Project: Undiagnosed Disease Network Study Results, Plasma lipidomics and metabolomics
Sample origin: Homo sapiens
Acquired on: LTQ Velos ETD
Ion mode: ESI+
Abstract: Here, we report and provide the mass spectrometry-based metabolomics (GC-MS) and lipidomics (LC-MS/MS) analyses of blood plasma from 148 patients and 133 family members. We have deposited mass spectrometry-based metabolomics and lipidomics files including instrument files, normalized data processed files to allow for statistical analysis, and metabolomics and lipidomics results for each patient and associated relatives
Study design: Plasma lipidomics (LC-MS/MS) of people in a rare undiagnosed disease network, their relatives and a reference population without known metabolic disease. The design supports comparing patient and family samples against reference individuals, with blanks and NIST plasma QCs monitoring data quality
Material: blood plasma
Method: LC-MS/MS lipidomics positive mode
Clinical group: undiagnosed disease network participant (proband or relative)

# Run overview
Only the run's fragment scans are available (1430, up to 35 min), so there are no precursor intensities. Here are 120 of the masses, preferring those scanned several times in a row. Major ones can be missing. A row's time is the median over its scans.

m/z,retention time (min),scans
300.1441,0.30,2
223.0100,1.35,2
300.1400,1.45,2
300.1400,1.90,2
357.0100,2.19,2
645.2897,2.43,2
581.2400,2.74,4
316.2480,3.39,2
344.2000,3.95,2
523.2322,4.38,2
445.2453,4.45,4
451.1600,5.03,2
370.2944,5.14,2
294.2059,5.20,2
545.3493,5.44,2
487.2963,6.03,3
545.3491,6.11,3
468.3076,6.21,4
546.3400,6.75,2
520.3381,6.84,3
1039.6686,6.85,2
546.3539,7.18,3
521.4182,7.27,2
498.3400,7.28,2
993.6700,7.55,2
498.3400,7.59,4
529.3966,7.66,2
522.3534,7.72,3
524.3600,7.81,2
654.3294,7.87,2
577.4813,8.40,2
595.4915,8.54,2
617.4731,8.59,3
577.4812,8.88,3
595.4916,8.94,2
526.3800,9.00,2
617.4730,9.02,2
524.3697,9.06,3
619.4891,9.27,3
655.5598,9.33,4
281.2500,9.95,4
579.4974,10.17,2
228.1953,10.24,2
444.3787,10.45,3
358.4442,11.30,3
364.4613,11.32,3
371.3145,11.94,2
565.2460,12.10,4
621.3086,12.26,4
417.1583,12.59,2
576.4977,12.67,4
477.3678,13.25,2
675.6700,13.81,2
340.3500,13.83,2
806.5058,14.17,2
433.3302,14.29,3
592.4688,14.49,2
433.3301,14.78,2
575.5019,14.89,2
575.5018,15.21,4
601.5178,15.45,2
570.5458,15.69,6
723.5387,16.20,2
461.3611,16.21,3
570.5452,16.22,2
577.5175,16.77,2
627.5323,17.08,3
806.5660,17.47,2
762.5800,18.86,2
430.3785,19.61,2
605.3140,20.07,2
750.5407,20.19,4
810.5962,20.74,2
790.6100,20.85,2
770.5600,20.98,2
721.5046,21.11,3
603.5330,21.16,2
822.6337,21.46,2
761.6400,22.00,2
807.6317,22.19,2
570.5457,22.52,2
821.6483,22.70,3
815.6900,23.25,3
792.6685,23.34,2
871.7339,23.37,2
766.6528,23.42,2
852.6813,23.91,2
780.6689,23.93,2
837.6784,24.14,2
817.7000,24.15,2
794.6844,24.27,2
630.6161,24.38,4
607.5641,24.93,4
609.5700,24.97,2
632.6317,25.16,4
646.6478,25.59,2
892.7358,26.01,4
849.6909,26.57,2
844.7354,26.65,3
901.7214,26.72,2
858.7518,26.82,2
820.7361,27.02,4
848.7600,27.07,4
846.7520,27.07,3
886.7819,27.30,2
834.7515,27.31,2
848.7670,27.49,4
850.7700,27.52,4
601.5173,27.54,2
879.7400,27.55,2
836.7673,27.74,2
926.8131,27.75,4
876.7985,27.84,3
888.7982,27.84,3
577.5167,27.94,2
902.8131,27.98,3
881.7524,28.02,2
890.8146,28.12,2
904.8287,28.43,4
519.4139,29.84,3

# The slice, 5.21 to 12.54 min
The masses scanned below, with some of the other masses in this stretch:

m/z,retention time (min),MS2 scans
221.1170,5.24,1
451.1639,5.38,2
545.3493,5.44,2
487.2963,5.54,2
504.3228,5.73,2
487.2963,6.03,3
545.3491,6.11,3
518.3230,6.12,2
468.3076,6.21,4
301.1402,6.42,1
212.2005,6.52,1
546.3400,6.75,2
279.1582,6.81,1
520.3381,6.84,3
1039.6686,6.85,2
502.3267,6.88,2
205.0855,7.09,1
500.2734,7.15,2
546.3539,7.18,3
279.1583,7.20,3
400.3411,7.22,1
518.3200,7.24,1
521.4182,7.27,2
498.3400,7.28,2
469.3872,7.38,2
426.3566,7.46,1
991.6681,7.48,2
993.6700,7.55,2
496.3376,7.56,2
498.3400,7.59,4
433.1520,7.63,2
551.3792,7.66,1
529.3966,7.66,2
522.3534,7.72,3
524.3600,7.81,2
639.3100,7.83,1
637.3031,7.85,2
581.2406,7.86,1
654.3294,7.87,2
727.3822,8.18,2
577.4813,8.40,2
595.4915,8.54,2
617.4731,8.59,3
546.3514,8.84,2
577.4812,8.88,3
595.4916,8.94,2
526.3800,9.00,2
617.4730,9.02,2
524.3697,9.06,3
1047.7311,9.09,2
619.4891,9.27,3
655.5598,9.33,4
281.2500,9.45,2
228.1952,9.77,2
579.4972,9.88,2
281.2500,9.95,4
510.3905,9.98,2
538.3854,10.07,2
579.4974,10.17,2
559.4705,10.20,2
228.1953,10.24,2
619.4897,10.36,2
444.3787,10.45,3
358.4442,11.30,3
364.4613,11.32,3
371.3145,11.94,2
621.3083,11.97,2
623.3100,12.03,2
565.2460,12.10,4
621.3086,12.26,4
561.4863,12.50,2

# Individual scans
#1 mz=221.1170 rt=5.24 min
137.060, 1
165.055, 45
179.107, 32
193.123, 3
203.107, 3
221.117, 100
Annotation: Ion formula C13H17O3+; adduct and structure open.
Peak assignments: 221.117: precursor; 203.107: C13H15O2+ loss of H2O; 193.123: C12H17O2+ loss of CO; 179.107: C11H15O2+ loss of C2H2O; 165.055: C9H9O3+ loss of C4H8

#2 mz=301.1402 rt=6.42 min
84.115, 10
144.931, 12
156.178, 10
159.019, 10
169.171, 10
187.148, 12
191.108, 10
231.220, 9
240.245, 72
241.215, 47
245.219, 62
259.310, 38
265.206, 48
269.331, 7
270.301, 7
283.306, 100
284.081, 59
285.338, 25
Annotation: Ion formula C16H22NaO4+; adduct and structure open. This ion alone may not settle the call. Much of the strong signal is not assigned to this ion.

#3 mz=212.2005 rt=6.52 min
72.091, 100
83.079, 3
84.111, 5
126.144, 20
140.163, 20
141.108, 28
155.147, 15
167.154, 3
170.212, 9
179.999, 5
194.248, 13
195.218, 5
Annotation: Ion formula probably C13H26NO+. A better scan would help confirm this. Much of the strong signal is not assigned to this ion.

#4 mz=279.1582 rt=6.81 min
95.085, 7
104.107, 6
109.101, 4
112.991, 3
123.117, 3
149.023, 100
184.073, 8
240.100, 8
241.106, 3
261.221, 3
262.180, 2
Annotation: Ion C16H23O4+, likely [M+H]+ of C16H22O4; structure open. Class: Benzene and substituted derivatives.
Peak assignments: 149.023: C8H5O3+; 109.101: C8H13+; 95.085: C7H11+

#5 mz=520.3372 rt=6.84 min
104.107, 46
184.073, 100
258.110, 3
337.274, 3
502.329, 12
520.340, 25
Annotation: LPC 18:2, C26H50NO7P, [M+H]+; lysophosphatidylcholine by its class-specific fragments.
Peak assignments: 520.340: precursor; 502.329: C26H49NO6P+ loss of H2O; 184.073: C5H15NO4P+; 104.107: C5H14NO+

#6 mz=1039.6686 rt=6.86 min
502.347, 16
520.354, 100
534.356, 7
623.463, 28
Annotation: Comes out with scan 5, and together they fit one molecule, C26H50NO7P, as [M+H]+ there and [2M+H]+ here. That would make the ion C52H101N2O14P2+.

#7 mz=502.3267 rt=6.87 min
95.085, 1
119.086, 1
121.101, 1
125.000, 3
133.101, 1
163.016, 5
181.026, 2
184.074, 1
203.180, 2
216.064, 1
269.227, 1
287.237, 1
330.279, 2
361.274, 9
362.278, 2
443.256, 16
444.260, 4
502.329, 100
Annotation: Likely the lipid LPC O-18:4 (C26H48NO6P, [M+H]+).
Peak assignments: 502.329: precursor; 443.256: C23H40O6P+ loss of C3H9N; 361.274: C23H37O3+; 330.279: C22H36NO+; 287.237: C20H31O+; 269.227: C20H29+; 216.064: C5H15NO6P+; 203.180: C15H23+; 184.074: C5H15NO4P+; 181.026: C5H10O5P+; 163.016: C5H8O4P+; 133.101: C10H13+; 125.000: C2H6O4P+; 121.101: C9H13+; 119.086: C9H11+; 95.085: C7H11+

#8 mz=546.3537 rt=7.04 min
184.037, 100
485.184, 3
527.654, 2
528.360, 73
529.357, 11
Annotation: Ion formula probably C28H53NO7P+. Class: Glycerophospholipids. A better scan would help confirm this.
Peak assignments: 184.037: C4H11NO5P+

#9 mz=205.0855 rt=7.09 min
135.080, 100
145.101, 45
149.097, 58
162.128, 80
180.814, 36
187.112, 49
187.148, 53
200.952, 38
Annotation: Ion formula probably C12H13O3+.

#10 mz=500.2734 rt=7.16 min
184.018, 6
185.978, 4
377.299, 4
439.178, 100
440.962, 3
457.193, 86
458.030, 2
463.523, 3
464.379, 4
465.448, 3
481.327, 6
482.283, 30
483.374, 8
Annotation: Ion formula C23H44NNaO7P+; adduct and structure open. A better scan would help confirm this. Much of the strong signal is not assigned to this ion.

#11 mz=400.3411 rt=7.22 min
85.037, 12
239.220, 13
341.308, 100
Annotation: Ion formula C23H46NO4+; adduct and structure open. A better scan would help confirm this.

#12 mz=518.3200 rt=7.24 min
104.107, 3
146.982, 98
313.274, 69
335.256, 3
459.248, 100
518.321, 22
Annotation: A weak lead: LPC 16:0, C24H50NO7P, [M+Na]+.
Peak assignments: 518.321: precursor; 459.248: C21H41NaO7P+ loss of C3H9N; 313.274: C19H37O3+; 146.982: C2H5NaO4P+

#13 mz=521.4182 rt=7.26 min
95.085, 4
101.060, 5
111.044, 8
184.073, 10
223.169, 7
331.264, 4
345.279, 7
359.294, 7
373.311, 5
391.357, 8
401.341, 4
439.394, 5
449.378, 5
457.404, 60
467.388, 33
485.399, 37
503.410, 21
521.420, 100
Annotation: Ion formula probably C32H57O5+.
Peak assignments: 521.420: precursor; 503.410: C32H55O4+ loss of H2O; 485.399: C32H53O3+ loss of 2 H2O; 467.388: C32H51O2+ loss of 3 H2O; 457.404: C31H53O2+ loss of CH2O2 + H2O; 449.378: C32H49O+; 439.394: C31H51O+; 401.341: C27H45O2+; 391.357: C26H47O2+; 373.311: C25H41O2+; 359.294: C24H39O2+; 345.279: C23H37O2+; 331.264: C22H35O2+; 223.169: C14H23O2+; 111.044: C6H7O2+; 101.060: C5H9O2+; 95.085: C7H11+

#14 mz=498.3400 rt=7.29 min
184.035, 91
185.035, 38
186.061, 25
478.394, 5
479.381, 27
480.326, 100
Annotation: Ion formula probably C27H48NO7+. A better scan would help confirm this.

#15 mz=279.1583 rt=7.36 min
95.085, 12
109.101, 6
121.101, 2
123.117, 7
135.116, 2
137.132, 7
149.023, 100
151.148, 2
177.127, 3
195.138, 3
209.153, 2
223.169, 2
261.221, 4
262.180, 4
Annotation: [M+H]+ of C16H22O4; a weak lead is Dibutyl phthalate, CCCCOC(=O)c1ccccc1C(=O)OCCCC or something close to it. Class: Benzene and substituted derivatives.
Peak assignments: 149.023: C8H5O3+; 137.132: C10H17+; 123.117: C9H15+; 109.101: C8H13+; 95.085: C7H11+

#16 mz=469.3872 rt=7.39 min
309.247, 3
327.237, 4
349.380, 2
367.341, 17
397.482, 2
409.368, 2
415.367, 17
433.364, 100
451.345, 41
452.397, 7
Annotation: Ion formula probably C28H53O5+. A better scan would help confirm this.

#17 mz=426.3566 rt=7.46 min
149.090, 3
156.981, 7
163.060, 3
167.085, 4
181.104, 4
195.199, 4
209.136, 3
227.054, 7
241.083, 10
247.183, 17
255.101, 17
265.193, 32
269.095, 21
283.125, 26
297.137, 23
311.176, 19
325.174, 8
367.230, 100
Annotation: Ion formula probably C25H48NO4+. A better scan would help confirm this. Much of the strong signal is not assigned to this ion.

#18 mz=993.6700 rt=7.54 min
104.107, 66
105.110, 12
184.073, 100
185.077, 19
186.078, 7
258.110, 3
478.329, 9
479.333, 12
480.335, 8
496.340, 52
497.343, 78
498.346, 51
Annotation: Ion formula probably C48H101N2O14P2+. The selected precursor is its M+2 isotope peak.

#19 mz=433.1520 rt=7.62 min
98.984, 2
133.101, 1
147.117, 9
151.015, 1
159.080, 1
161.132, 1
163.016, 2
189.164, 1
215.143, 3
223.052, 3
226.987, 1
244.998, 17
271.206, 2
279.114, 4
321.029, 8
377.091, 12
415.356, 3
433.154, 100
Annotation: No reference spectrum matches. Ranked ion formulas (unconfirmed): C19H31O7P2+, score 0.37. Losses from the precursor: C4H8 to 377.091. Small ions: 161.132 C12H17+, 147.117 C11H15+.

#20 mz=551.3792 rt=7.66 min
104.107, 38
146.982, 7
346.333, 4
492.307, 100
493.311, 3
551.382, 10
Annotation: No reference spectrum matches. Formula: undetermined. Losses from the precursor: C3H9N to 492.307. Small ions: 104.107 C5H14NO+. Possible markers: 104.107 (choline).

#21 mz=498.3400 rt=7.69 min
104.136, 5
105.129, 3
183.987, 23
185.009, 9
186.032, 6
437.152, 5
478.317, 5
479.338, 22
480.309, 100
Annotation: Ion formula probably C27H48NO7+. A better scan would help confirm this.
Peak assignments: 480.309: C27H44O7+•

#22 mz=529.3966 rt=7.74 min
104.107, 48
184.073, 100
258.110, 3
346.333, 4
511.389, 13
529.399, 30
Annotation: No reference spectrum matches. Ranked ion formulas (unconfirmed): C25H58N2O7P+, score 0.59; C30H54N2NaO4+, score 0.10. Under C25H58N2O7P+: fragment formulas: 511.389 C25H56N2O6P+, 184.073 C5H15NO4P+, 104.107 C5H14NO+. Losses from the precursor: H2O to 511.389.

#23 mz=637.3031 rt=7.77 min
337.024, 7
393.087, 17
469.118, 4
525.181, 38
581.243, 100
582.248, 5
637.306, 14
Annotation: Ion formula probably C33H51O8P2+. This ion alone may not settle the call.
Peak assignments: 637.306: precursor; 581.243: C29H43O8P2+ loss of C4H8; 525.181: C25H35O8P2+; 469.118: C21H27O8P2+; 393.087: C15H23O8P2+; 337.024: C11H15O8P2+

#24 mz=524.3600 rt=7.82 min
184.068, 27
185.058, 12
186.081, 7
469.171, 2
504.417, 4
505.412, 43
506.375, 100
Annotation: Ion formula probably C26H53NO7P+. The selected precursor is its M+2 isotope peak.

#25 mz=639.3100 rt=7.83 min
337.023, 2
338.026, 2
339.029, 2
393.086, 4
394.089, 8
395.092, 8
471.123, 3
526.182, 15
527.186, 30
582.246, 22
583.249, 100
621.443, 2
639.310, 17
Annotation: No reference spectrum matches. Formula: undetermined. Losses from the precursor: C4H8 to 583.249.

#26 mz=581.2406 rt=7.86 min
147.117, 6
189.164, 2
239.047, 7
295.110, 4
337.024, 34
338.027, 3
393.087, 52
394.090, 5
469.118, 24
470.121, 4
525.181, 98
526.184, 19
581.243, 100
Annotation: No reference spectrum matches. Formula: undetermined. Losses from the precursor: C4H8 to 525.181. Small ions: 147.117 C11H15+.

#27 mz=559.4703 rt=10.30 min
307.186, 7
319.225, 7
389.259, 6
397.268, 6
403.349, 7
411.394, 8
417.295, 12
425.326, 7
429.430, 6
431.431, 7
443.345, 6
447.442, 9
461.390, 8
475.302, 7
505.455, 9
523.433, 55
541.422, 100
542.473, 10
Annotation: Ion formula probably C36H63O4+. A better scan would help confirm this. Much of the strong signal is not assigned to this ion.

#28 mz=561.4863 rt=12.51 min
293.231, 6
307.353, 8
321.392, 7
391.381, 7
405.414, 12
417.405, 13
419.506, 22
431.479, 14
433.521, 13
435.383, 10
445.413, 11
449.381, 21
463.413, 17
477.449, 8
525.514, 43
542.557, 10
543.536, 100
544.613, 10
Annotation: Ion formula C36H65O4+; adduct and structure open. A better scan would help confirm this. Much of the strong signal is not assigned to this ion.

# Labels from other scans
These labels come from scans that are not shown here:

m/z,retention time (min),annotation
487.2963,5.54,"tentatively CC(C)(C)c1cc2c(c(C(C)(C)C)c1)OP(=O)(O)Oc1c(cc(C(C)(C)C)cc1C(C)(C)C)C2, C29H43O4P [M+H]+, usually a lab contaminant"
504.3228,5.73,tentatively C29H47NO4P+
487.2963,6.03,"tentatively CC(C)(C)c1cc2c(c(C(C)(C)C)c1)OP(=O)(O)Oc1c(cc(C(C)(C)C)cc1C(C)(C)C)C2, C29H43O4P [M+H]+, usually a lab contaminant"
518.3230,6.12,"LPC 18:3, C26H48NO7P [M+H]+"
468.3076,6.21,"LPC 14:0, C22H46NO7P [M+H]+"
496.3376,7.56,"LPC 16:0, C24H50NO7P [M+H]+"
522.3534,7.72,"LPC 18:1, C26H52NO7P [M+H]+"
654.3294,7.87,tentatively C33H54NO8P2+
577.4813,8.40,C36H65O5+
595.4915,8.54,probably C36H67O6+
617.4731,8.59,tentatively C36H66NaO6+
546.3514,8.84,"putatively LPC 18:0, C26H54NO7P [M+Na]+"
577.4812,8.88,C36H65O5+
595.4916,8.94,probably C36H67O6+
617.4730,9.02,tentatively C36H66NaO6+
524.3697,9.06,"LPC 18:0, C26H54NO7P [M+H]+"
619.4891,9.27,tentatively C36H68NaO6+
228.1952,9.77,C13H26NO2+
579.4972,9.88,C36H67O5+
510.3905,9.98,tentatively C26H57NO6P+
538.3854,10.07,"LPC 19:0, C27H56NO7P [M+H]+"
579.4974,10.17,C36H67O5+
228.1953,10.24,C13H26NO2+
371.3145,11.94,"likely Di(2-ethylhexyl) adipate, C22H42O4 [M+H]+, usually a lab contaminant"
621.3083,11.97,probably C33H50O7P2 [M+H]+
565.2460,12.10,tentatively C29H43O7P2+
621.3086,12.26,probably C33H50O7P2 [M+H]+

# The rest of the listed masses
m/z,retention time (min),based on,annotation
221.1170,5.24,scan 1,C13H17O3+
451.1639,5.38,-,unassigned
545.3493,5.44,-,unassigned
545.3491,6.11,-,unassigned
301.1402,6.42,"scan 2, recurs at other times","probably C16H22NaO4+ (the spectrum may be mixed) (perhaps background, or a peak's tail)"
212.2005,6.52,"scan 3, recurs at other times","tentatively C13H26NO+ (the spectrum may be mixed) (perhaps background, or a peak's tail)"
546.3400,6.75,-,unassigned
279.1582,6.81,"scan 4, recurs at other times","probably C16H22O4 [M+H]+ (perhaps background, or a peak's tail)"
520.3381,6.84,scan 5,"LPC 18:2, C26H50NO7P [M+H]+"
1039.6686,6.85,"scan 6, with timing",probably [2M+H]+ of the molecule that gives 520.3381 (LPC 18:2)
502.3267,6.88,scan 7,"likely LPC O-18:4, C26H48NO6P [M+H]+"
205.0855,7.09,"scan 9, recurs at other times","tentatively C12H13O3+ (perhaps background, or a peak's tail)"
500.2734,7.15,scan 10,probably C23H44NNaO7P+ (the spectrum may be mixed)
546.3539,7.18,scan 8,tentatively C28H53NO7P+
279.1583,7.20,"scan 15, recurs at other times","tentatively Dibutyl phthalate or an isomer, C16H22O4 [M+H]+, usually a lab contaminant (perhaps background, or a peak's tail)"
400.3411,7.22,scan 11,probably C23H46NO4+
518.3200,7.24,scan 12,"tentatively LPC 16:0, C24H50NO7P [M+Na]+"
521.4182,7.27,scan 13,tentatively C32H57O5+
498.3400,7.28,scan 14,tentatively C27H48NO7+
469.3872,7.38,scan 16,tentatively C28H53O5+
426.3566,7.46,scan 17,tentatively C25H48NO4+ (the spectrum may be mixed)
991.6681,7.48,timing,probably [2M+H]+ of the molecule that gives 496.3376 (LPC 16:0)
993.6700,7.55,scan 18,perhaps an isotope peak of C48H101N2O14P2+
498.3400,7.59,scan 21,tentatively C27H48NO7+
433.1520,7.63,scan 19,unassigned
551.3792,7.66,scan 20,unassigned
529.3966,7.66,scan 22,unassigned
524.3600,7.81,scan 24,perhaps an isotope peak of C26H53NO7P+
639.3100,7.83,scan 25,unassigned
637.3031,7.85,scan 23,tentatively C33H51O8P2+
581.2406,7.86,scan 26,unassigned
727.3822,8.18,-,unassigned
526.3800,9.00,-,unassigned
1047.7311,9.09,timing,probably [2M+H]+ of the molecule that gives 524.3697 (LPC 18:0)
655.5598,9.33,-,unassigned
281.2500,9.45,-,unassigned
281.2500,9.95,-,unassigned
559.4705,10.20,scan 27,tentatively C36H63O4+ (the spectrum may be mixed)
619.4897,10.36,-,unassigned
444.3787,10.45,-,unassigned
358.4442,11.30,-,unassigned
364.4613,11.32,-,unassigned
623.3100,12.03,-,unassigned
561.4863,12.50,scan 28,probably C36H65O4+ (the spectrum may be mixed)

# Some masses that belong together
- At 6.84 min, 2 masses probably come from one molecule, LPC 18:2 (C26H50NO7P): 520.3381 [M+H]+ and 1039.6686 [2M+H]+.
- At 7.56 min, 2 masses probably come from one molecule, LPC 16:0 (C24H50NO7P): 496.3376 [M+H]+ and 991.6681 [2M+H]+.
- At 9.06 min, 2 masses probably come from one molecule, LPC 18:0 (C26H54NO7P): 524.3697 [M+H]+ and 1047.7311 [2M+H]+.